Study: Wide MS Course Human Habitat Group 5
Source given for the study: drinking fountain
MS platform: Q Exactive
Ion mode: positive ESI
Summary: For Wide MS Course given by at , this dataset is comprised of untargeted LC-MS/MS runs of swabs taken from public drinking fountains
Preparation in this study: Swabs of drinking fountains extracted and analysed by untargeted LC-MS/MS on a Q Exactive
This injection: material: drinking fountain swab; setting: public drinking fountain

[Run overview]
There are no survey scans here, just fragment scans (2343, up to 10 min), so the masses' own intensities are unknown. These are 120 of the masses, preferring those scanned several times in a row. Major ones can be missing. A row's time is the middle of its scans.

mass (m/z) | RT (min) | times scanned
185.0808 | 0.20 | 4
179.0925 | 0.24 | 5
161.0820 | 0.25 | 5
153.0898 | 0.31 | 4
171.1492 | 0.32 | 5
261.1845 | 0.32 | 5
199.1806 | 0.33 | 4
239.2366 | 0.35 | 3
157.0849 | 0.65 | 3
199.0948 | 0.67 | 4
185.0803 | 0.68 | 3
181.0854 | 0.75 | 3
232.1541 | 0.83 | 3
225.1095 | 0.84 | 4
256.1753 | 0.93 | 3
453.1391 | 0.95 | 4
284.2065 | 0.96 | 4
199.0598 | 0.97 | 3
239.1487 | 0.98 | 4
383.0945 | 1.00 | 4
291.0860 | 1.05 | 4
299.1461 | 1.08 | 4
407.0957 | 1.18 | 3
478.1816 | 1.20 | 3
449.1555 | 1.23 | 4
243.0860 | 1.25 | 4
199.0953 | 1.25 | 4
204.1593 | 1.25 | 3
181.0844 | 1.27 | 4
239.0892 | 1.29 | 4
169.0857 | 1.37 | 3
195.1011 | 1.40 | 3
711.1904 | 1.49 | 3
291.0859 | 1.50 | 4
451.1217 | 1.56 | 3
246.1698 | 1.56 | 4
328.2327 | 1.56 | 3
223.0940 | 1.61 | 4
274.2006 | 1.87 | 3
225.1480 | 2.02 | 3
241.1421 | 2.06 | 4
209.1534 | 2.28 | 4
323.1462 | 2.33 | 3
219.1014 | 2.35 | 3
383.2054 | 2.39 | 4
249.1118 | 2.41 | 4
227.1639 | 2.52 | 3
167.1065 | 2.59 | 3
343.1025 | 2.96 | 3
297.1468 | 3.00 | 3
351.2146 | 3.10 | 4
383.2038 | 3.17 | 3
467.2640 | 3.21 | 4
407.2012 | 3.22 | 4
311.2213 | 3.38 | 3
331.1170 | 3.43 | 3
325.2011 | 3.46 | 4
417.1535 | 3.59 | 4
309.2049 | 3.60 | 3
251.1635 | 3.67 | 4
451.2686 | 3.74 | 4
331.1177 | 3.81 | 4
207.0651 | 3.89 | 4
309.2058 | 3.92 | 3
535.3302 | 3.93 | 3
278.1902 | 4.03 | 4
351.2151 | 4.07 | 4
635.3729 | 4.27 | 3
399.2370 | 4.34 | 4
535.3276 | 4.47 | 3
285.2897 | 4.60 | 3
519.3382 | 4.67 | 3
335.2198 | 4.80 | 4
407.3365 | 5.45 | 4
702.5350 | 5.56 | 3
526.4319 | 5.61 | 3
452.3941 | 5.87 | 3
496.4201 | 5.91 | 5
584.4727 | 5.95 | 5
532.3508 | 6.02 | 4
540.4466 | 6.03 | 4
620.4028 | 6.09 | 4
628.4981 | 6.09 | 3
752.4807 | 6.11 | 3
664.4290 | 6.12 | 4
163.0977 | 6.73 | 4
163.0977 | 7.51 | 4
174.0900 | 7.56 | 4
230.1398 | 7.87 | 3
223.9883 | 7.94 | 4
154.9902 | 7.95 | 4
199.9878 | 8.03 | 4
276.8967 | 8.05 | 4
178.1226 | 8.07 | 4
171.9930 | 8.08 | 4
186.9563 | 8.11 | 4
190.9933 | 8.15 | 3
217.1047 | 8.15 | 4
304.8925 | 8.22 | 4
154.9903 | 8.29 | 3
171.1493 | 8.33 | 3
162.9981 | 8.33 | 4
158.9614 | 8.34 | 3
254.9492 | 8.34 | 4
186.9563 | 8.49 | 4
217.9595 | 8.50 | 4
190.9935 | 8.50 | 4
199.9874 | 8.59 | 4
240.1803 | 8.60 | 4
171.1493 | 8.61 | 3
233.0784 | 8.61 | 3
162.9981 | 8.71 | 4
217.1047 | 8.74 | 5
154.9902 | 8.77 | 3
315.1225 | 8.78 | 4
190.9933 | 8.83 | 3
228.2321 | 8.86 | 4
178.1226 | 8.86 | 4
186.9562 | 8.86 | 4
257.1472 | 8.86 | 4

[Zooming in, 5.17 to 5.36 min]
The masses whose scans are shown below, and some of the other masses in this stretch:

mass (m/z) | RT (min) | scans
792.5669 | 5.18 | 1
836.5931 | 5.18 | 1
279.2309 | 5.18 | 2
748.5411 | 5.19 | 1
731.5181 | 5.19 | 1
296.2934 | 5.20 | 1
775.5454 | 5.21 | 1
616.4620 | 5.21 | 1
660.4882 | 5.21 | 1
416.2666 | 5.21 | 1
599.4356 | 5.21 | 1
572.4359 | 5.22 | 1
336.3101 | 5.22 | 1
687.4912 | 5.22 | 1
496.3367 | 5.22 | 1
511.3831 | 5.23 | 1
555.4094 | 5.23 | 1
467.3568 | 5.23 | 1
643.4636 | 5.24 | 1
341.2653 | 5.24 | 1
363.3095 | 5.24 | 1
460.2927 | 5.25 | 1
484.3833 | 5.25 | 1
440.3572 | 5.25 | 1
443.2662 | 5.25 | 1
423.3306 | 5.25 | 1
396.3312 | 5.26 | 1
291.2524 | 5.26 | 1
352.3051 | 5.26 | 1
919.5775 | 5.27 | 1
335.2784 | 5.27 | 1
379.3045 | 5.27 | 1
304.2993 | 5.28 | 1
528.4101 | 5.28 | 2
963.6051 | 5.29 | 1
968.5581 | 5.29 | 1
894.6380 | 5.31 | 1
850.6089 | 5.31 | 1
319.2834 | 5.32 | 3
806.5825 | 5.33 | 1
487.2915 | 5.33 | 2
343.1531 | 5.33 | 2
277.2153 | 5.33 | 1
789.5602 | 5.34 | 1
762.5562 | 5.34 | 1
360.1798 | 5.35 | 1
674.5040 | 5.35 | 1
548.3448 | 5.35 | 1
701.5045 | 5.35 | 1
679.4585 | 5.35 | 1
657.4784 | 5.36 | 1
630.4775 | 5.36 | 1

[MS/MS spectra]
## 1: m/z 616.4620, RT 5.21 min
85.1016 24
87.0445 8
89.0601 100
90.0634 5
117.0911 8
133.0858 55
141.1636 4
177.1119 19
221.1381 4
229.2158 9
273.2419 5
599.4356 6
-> Assigned product ions: 229.2158 C14H29O2+, 177.1119 C8H17O4+, 133.0858 C6H13O3+, 117.0911 C6H13O2+, 89.0601 C4H9O2+, 85.1016 C6H13+. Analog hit: Polidocanol | CCCCCCCCCCCCOCCOCCOCCOCCOCCOCCOCCOCCOCCO | [M+NH4]+ | delta +15.9949 | +O. Formula C30H62O11, [M+NH4]+. Most simply an extra oxygen (hydroxylated or oxidized form), position undetermined. The formula is firmer than the structure.

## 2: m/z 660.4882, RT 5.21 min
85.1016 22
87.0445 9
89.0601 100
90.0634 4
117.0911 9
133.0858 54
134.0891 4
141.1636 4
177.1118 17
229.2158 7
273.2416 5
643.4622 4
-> [M+NH4]+ of C32H66O12; a weak lead is CCCCCCCCCCOCCOCCOCCOCCOCCOCCOCCOCCOCCOCCOCCO or something close to it. (p = 0.58)

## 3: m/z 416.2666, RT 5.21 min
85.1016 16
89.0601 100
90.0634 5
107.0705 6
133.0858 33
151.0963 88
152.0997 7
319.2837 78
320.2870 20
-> Fragment formulas: 319.2837 C18H39O4+, 151.0963 C6H15O4+, 133.0858 C6H13O3+, 107.0705 C4H11O3+, 89.0601 C4H9O2+, 85.1016 C6H13+. [M+NH4]+ of C18H38O7S; probably 2-[2-(2-dodecoxyethoxy)ethoxy]ethyl hydrogen sulfate, CCCCCCCCCCCCOCCOCCOCCOS(=O)(=O)O or a near isomer. (p = 0.70)

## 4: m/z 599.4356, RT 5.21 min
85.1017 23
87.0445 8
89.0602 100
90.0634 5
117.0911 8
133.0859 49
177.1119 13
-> Elutes with scan 1, and together they fit one molecule, C30H62O11, as [M+NH4]+ there and [M+H]+ here. Fragment formulas: 177.1119 C8H17O4+, 133.0859 C6H13O3+, 89.0602 C4H9O2+, 85.1017 C6H13+. [M+H]+ of C30H62O11; a weak lead is CCCCCCCCCCOCCOCCOCCOCCOCCOCCOCCOCCOCCOCCO or something close to it. (p = 0.58) Class: Organooxygen compounds.

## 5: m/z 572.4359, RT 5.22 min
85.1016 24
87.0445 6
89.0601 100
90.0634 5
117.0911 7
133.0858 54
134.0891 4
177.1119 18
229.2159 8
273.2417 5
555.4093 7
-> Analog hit: Polidocanol | CCCCCCCCCCCCOCCOCCOCCOCCOCCOCCOCCOCCOCCO | [M+NH4]+ | delta -28.0313 | -C2H4. Ion C28H62NO10+, neutral C28H58O10. Probably C2H4 fewer (chain two carbons shorter); the site is not known. The link is tentative.

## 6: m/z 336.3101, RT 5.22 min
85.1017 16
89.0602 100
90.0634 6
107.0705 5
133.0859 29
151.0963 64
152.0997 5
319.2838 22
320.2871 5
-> Mass differences fit NH3 to 319.2838. Peaks explained: 319.2838 C18H39O4+, 151.0963 C6H15O4+, 107.0705 C4H11O3+, 85.1017 C6H13+. [M+NH4]+ of C18H38O4; probably Triethylene Glycol Monododecyl Ether, CCCCCCCCCCCCOCCOCCOCCO or a near isomer. (p = 0.72)

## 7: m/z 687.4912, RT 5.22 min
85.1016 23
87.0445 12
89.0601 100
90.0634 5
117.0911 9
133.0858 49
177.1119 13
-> Fragment formulas: 133.0858 C6H13O3+, 89.0601 C4H9O2+, 85.1016 C6H13+. [M+H]+ of C34H70O13; a weak lead is CCCCCCCCCCOCCOCCOCCOCCOCCOCCOCCOCCOCCOCCOCCOCCO or something close to it. (p = 0.69)

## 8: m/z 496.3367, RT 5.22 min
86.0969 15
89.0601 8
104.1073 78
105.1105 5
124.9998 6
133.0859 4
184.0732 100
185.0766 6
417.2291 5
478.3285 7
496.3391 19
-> Fragment formulas: 478.3285 C24H49NO6P+, 184.0732 C5H15NO4P+, 124.9998 C2H6O4P+, 104.1073 C5H14NO+, 86.0969 C5H12N+. [M+H]+ of LPC 16:0, C24H50NO7P (rule-based lipid annotation). Branching and the place of the chain on the backbone are not determined.

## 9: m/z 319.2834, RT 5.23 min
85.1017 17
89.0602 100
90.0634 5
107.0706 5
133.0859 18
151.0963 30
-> Fragments: 151.0963 C6H15O4+, 107.0706 C4H11O3+, 85.1017 C6H13+. C18H38O4, [M+H]+: Triethylene Glycol Monododecyl Ether or an isomer (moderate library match). CCCCCCCCCCCCOCCOCCOCCO The spectrum does not place double bonds or branches.

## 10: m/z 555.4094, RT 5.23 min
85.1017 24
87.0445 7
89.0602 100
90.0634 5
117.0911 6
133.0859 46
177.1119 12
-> Comes out with scan 5, and the two masses fit one molecule, C28H58O10, as [M+NH4]+ there and [M+H]+ here. Fragment formulas: 177.1119 C8H17O4+, 133.0859 C6H13O3+, 89.0602 C4H9O2+, 85.1017 C6H13+. [M+H]+ of C28H58O10; a weak lead is CCCCCCCCCCOCCOCCOCCOCCOCCOCCOCCOCCOCCO or something close to it. (p = 0.50)

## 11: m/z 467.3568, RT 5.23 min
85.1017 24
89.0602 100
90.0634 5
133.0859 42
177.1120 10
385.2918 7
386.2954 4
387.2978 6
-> Peaks explained: 177.1120 C8H17O4+, 133.0859 C6H13O3+, 89.0602 C4H9O2+, 85.1017 C6H13+. Likely formula C24H50O8 ([M+H]+, ion C24H51O8+). (p = 0.99). Class: Organooxygen compounds.
Chance of each structure for C24H50O8 [M+H]+: 0.47 CCCCCCCCCCOCCOCCOCCOCCOCCOCCOCCO | 0.53 something else

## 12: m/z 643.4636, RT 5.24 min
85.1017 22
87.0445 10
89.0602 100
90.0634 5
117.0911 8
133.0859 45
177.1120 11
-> Elutes with scan 2, and together they fit one molecule, C32H66O12, as [M+NH4]+ there and [M+H]+ here. The ion is then C32H67O12+.

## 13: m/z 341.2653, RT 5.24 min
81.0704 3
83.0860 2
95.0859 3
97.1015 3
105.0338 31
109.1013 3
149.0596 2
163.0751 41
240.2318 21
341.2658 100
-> Appears at about the same time as scan 6, and together they fit one molecule, C18H38O4, as [M+NH4]+ there and [M+Na]+ here. That would make the ion C18H38NaO4+.

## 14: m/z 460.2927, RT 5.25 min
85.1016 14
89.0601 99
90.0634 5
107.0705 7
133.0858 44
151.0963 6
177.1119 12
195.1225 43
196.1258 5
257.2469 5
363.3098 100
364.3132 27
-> Peaks explained: 363.3098 C20H43O5+, 195.1225 C8H19O5+, 133.0858 C6H13O3+, 89.0601 C4H9O2+. [M+NH4]+ of C20H42O8S; probably CCCCCCCCCCCCOCCOCCOCCOCCOS(=O)(=O)O or a near isomer. (p = 0.75)

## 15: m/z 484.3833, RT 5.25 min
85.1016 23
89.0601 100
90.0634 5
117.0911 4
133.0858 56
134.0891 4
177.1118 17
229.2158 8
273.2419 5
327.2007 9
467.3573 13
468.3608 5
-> Comes out with scan 11, and together they fit one molecule, C24H50O8, as [M+H]+ there and [M+NH4]+ here. Mass differences fit NH3 to 467.3573. Assigned product ions: 467.3573 C24H51O8+, 327.2007 C14H31O8+, 177.1118 C8H17O4+, 133.0858 C6H13O3+, 89.0601 C4H9O2+, 85.1016 C6H13+. [M+NH4]+ of C24H50O8; a weak lead is CCCCCCCCCCOCCOCCOCCOCCOCCOCCOCCO or something close to it. (p = 0.66)

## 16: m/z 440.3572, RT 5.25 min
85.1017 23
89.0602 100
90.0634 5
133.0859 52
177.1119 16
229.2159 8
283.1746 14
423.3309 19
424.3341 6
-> Mass differences fit NH3 to 423.3309. Assigned ions: 133.0859 C6H13O3+, 89.0602 C4H9O2+, 85.1017 C6H13+. [M+NH4]+ of C22H46O7; a weak lead is CCCCCCCCCCOCCOCCOCCOCCOCCOCCO or something close to it. (p = 0.51).
Chance of each structure for C22H46O7 [M+NH4]+: 0.45 CCCCCCCCCCOCCOCCOCCOCCOCCOCCO | 0.06 CC(C)CCCCCCCOCCOCCOCCOCCOCCOCCO | 0.49 something else

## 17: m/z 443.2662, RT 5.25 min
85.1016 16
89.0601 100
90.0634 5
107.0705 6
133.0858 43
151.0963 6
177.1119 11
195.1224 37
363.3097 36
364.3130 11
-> Comes out with scan 14, and together they fit one molecule, C20H42O8S, as [M+NH4]+ there and [M+H]+ here. Mass differences fit SO3 to 363.3097. Peaks explained: 363.3097 C20H43O5+, 195.1224 C8H19O5+, 133.0858 C6H13O3+, 89.0601 C4H9O2+. [M+H]+ of C20H42O8S; probably CCCCCCCCCCCCOCCOCCOCCOCCOS(=O)(=O)O or a near isomer. (p = 0.73) Class: Organic sulfuric acids and derivatives.

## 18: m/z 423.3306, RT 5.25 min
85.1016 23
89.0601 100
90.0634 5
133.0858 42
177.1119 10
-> Appears at about the same time as scan 16, and the two masses fit one molecule, C22H46O7, as [M+NH4]+ there and [M+H]+ here. Peaks explained: 177.1119 C8H17O4+, 133.0858 C6H13O3+, 89.0601 C4H9O2+, 85.1016 C6H13+. [M+H]+ of C22H46O7; a weak lead is CCCCCCCCCCOCCOCCOCCOCCOCCOCCO or something close to it. (p = 0.63)

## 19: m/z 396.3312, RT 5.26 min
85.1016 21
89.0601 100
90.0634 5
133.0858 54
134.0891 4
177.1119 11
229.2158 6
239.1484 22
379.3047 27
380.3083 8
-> Mass differences fit NH3 to 379.3047. Fragment formulas: 379.3047 C20H43O6+, 239.1484 C10H23O6+, 133.0858 C6H13O3+, 89.0601 C4H9O2+. [M+NH4]+ of C20H42O6; a weak lead is 2-[2-[2-[2-(2-decoxyethoxy)ethoxy]ethoxy]ethoxy]ethanol, CCCCCCCCCCOCCOCCOCCOCCOCCO or something close to it. (p = 0.51)

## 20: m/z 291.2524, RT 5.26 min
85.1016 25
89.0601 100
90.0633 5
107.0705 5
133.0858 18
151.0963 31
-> Assigned product ions: 151.0963 C6H15O4+, 107.0705 C4H11O3+, 85.1016 C6H13+. Likely formula C16H34O4 ([M+H]+, ion C16H35O4+). (p = 1.00) Class: Organooxygen compounds.

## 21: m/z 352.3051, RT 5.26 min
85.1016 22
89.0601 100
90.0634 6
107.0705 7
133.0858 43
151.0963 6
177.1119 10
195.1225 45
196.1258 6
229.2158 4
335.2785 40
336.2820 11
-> Fragments: 335.2785 C18H39O5+, 195.1225 C8H19O5+, 85.1016 C6H13+. Likely formula C18H38O5 ([M+NH4]+, ion C18H42NO5+). (p = 0.99).
Chance of each structure for C18H38O5 [M+NH4]+: 0.37 2-[2-[2-(2-decoxyethoxy)ethoxy]ethoxy]ethanol, CCCCCCCCCCOCCOCCOCCOCCO | 0.05 2-[2-[2-[2-(8-methylnonoxy)ethoxy]ethoxy]ethoxy]ethanol, CC(C)CCCCCCCOCCOCCOCCOCCO | 0.58 something else

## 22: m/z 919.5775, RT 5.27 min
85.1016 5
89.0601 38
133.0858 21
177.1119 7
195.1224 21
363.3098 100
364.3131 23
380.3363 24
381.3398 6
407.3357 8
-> Small ions: 133.0858 C6H13O3+, 89.0601 C4H9O2+, 85.1016 C6H13+. No formula scored well. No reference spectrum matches.

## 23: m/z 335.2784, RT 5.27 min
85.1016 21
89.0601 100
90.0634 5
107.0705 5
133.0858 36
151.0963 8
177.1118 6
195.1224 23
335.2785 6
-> Appears at about the same time as scan 21, and the two masses fit one molecule, C18H38O5, as [M+NH4]+ there and [M+H]+ here. So this ion is probably C18H39O5+.

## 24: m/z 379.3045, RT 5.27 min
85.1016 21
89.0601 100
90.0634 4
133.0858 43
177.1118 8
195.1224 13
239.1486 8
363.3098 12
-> Elutes with scan 19, and together they fit one molecule, C20H42O6, as [M+NH4]+ there and [M+H]+ here. So this ion is probably C20H43O6+.

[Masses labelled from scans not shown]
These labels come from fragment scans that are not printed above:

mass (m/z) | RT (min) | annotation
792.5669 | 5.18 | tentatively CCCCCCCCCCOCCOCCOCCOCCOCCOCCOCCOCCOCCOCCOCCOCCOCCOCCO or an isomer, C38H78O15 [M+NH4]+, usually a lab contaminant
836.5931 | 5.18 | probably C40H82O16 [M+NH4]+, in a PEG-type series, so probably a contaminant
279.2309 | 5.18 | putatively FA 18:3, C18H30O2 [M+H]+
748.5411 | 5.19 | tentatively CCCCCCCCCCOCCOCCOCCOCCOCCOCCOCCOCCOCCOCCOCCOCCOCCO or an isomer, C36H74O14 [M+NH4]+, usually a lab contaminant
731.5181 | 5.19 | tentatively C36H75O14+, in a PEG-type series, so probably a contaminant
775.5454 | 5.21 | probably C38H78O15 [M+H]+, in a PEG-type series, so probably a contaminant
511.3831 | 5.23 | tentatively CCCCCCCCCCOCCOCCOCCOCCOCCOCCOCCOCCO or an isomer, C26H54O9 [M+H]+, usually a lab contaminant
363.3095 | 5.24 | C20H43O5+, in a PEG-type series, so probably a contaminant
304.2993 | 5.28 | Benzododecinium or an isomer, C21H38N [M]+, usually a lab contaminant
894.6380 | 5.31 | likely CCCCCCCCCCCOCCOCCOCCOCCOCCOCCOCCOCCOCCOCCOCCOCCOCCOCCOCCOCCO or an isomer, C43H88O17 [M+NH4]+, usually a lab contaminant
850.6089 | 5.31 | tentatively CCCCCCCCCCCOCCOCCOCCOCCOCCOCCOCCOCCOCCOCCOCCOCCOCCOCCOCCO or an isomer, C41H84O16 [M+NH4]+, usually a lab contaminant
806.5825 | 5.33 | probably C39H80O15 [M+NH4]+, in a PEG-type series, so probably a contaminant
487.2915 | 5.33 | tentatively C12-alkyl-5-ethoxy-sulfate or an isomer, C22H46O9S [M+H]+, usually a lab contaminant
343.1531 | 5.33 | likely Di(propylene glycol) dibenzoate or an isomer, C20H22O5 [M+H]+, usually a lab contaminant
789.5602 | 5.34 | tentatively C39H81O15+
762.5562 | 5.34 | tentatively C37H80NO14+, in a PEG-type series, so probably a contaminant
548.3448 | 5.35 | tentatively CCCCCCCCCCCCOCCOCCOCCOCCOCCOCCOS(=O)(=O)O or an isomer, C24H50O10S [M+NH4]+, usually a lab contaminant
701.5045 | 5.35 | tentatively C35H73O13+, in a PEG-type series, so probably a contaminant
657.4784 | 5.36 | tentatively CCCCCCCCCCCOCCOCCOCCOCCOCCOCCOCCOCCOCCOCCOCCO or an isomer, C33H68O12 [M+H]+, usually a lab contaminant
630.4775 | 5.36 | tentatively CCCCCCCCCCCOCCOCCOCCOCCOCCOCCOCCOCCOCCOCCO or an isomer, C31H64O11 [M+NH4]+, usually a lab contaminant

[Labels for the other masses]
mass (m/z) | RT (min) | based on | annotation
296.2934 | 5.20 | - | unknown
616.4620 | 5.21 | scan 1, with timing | probably [M+NH4]+ of the molecule that gives 599.4356 (tentatively CCCCCCCCCCOCCOCCOCCOCCOCCOCCOCCOCCOCCOCCO or an isomer), usually a lab contaminant
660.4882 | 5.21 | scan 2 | tentatively CCCCCCCCCCOCCOCCOCCOCCOCCOCCOCCOCCOCCOCCOCCO or an isomer, C32H66O12 [M+NH4]+, usually a lab contaminant
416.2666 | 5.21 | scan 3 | likely 2-[2-(2-dodecoxyethoxy)ethoxy]ethyl hydrogen sulfate or an isomer, C18H38O7S [M+NH4]+, usually a lab contaminant
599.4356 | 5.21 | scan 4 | tentatively CCCCCCCCCCOCCOCCOCCOCCOCCOCCOCCOCCOCCOCCO or an isomer, C30H62O11 [M+H]+, usually a lab contaminant
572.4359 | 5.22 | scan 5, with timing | probably [M+NH4]+ of the molecule that gives 555.4094 (tentatively CCCCCCCCCCOCCOCCOCCOCCOCCOCCOCCOCCOCCO or an isomer), usually a lab contaminant
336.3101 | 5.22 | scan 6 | likely Triethylene Glycol Monododecyl Ether or an isomer, C18H38O4 [M+NH4]+, usually a lab contaminant
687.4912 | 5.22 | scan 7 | tentatively CCCCCCCCCCOCCOCCOCCOCCOCCOCCOCCOCCOCCOCCOCCOCCO or an isomer, C34H70O13 [M+H]+, usually a lab contaminant
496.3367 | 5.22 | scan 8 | LPC 16:0, C24H50NO7P [M+H]+
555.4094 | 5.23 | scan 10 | tentatively CCCCCCCCCCOCCOCCOCCOCCOCCOCCOCCOCCOCCO or an isomer, C28H58O10 [M+H]+, usually a lab contaminant
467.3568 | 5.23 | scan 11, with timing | probably [M+H]+ of the molecule that gives 484.3833 (tentatively CCCCCCCCCCOCCOCCOCCOCCOCCOCCOCCO or an isomer), usually a lab contaminant
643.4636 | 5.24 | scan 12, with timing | probably [M+H]+ of the molecule that gives 660.4882 (tentatively CCCCCCCCCCOCCOCCOCCOCCOCCOCCOCCOCCOCCOCCOCCO or an isomer), usually a lab contaminant
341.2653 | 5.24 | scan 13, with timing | probably [M+Na]+ of the molecule that gives 336.3101 (likely Triethylene Glycol Monododecyl Ether or an isomer), usually a lab contaminant
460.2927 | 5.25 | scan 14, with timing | probably [M+NH4]+ of the molecule that gives 443.2662 (likely CCCCCCCCCCCCOCCOCCOCCOCCOS(=O)(=O)O or an isomer), usually a lab contaminant
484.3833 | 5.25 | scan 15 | tentatively CCCCCCCCCCOCCOCCOCCOCCOCCOCCOCCO or an isomer, C24H50O8 [M+NH4]+, usually a lab contaminant
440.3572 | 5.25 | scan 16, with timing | probably [M+NH4]+ of the molecule that gives 423.3306 (tentatively CCCCCCCCCCOCCOCCOCCOCCOCCOCCO or an isomer), usually a lab contaminant
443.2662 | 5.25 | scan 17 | likely CCCCCCCCCCCCOCCOCCOCCOCCOS(=O)(=O)O or an isomer, C20H42O8S [M+H]+, usually a lab contaminant
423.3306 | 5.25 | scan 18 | tentatively CCCCCCCCCCOCCOCCOCCOCCOCCOCCO or an isomer, C22H46O7 [M+H]+, usually a lab contaminant
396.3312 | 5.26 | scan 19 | tentatively 2-[2-[2-[2-(2-decoxyethoxy)ethoxy]ethoxy]ethoxy]ethanol or an isomer, C20H42O6 [M+NH4]+, usually a lab contaminant
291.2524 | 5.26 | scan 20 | probably C16H34O4 [M+H]+, in a PEG-type series, so probably a contaminant
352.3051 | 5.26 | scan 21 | probably C18H38O5 [M+NH4]+, in a PEG-type series, so probably a contaminant
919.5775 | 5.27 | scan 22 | unknown
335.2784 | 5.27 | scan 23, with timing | probably [M+H]+ of the molecule that gives 352.3051 (C18H38O5), in a PEG-type series, so probably a contaminant
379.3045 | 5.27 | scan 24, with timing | probably [M+H]+ of the molecule that gives 396.3312 (C20H42O6), usually a lab contaminant
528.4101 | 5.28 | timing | probably [M+NH4]+ of the molecule that gives 511.3831 (tentatively CCCCCCCCCCOCCOCCOCCOCCOCCOCCOCCOCCO or an isomer), usually a lab contaminant
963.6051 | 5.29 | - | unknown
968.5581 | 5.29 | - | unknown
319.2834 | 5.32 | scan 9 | tentatively Triethylene Glycol Monododecyl Ether or an isomer, C18H38O4 [M+H]+, usually a lab contaminant
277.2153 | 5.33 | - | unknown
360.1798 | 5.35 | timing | probably [M+NH4]+ of the molecule that gives 343.1531 (likely Di(propylene glycol) dibenzoate or an isomer), usually a lab contaminant
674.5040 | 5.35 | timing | probably [M+NH4]+ of the molecule that gives 657.4784 (C33H68O12), usually a lab contaminant
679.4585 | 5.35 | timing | probably [M+Na]+ of the molecule that gives 657.4784 (C33H68O12), usually a lab contaminant

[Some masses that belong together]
- At 5.21 min, 2 masses probably come from one molecule, tentatively CCCCCCCCCCOCCOCCOCCOCCOCCOCCOCCOCCOCCOCCOCCO or an isomer (C32H66O12), usually a lab contaminant: 660.4882 [M+NH4]+ and 643.4636 [M+H]+.
- At 5.21 min, 2 masses probably come from one molecule, tentatively CCCCCCCCCCOCCOCCOCCOCCOCCOCCOCCOCCOCCOCCO or an isomer (C30H62O11), usually a lab contaminant: 599.4356 [M+H]+ and 616.4620 [M+NH4]+.
- At 5.22 min, 2 masses probably come from one molecule, likely Triethylene Glycol Monododecyl Ether or an isomer (C18H38O4), usually a lab contaminant: 336.3101 [M+NH4]+ and 341.2653 [M+Na]+.
- At 5.23 min, 2 masses probably come from one molecule, tentatively CCCCCCCCCCOCCOCCOCCOCCOCCOCCOCCOCCO or an isomer (C26H54O9), usually a lab contaminant: 511.3831 [M+H]+ and 528.4101 [M+NH4]+.
- At 5.23 min, 2 masses probably come from one molecule, tentatively CCCCCCCCCCOCCOCCOCCOCCOCCOCCOCCOCCOCCO or an isomer (C28H58O10), usually a lab contaminant: 555.4094 [M+H]+ and 572.4359 [M+NH4]+.
- At 5.25 min, 2 masses probably come from one molecule, tentatively CCCCCCCCCCOCCOCCOCCOCCOCCOCCOCCO or an isomer (C24H50O8), usually a lab contaminant: 484.3833 [M+NH4]+ and 467.3568 [M+H]+.
- At 5.25 min, 2 masses probably come from one molecule, likely CCCCCCCCCCCCOCCOCCOCCOCCOS(=O)(=O)O or an isomer (C20H42O8S), usually a lab contaminant: 443.2662 [M+H]+ and 460.2927 [M+NH4]+.
- At 5.25 min, 2 masses probably come from one molecule, tentatively CCCCCCCCCCOCCOCCOCCOCCOCCOCCO or an isomer (C22H46O7), usually a lab contaminant: 423.3306 [M+H]+ and 440.3572 [M+NH4]+.
- At 5.26 min, 2 masses probably come from one molecule, tentatively 2-[2-[2-[2-(2-decoxyethoxy)ethoxy]ethoxy]ethoxy]ethanol or an isomer (C20H42O6), usually a lab contaminant: 396.3312 [M+NH4]+ and 379.3045 [M+H]+.
- At 5.26 min, 2 masses probably come from one molecule, C18H38O5, in a PEG-type series, so probably a contaminant: 352.3051 [M+NH4]+ and 335.2784 [M+H]+.
- At 5.33 min, 2 masses probably come from one molecule, likely Di(propylene glycol) dibenzoate or an isomer (C20H22O5), usually a lab contaminant: 343.1531 [M+H]+ and 360.1798 [M+NH4]+.
- At 5.36 min, 3 masses probably come from one molecule, tentatively CCCCCCCCCCCOCCOCCOCCOCCOCCOCCOCCOCCOCCOCCOCCO or an isomer (C33H68O12), usually a lab contaminant: 657.4784 [M+H]+, 679.4585 [M+Na]+ and 674.5040 [M+NH4]+.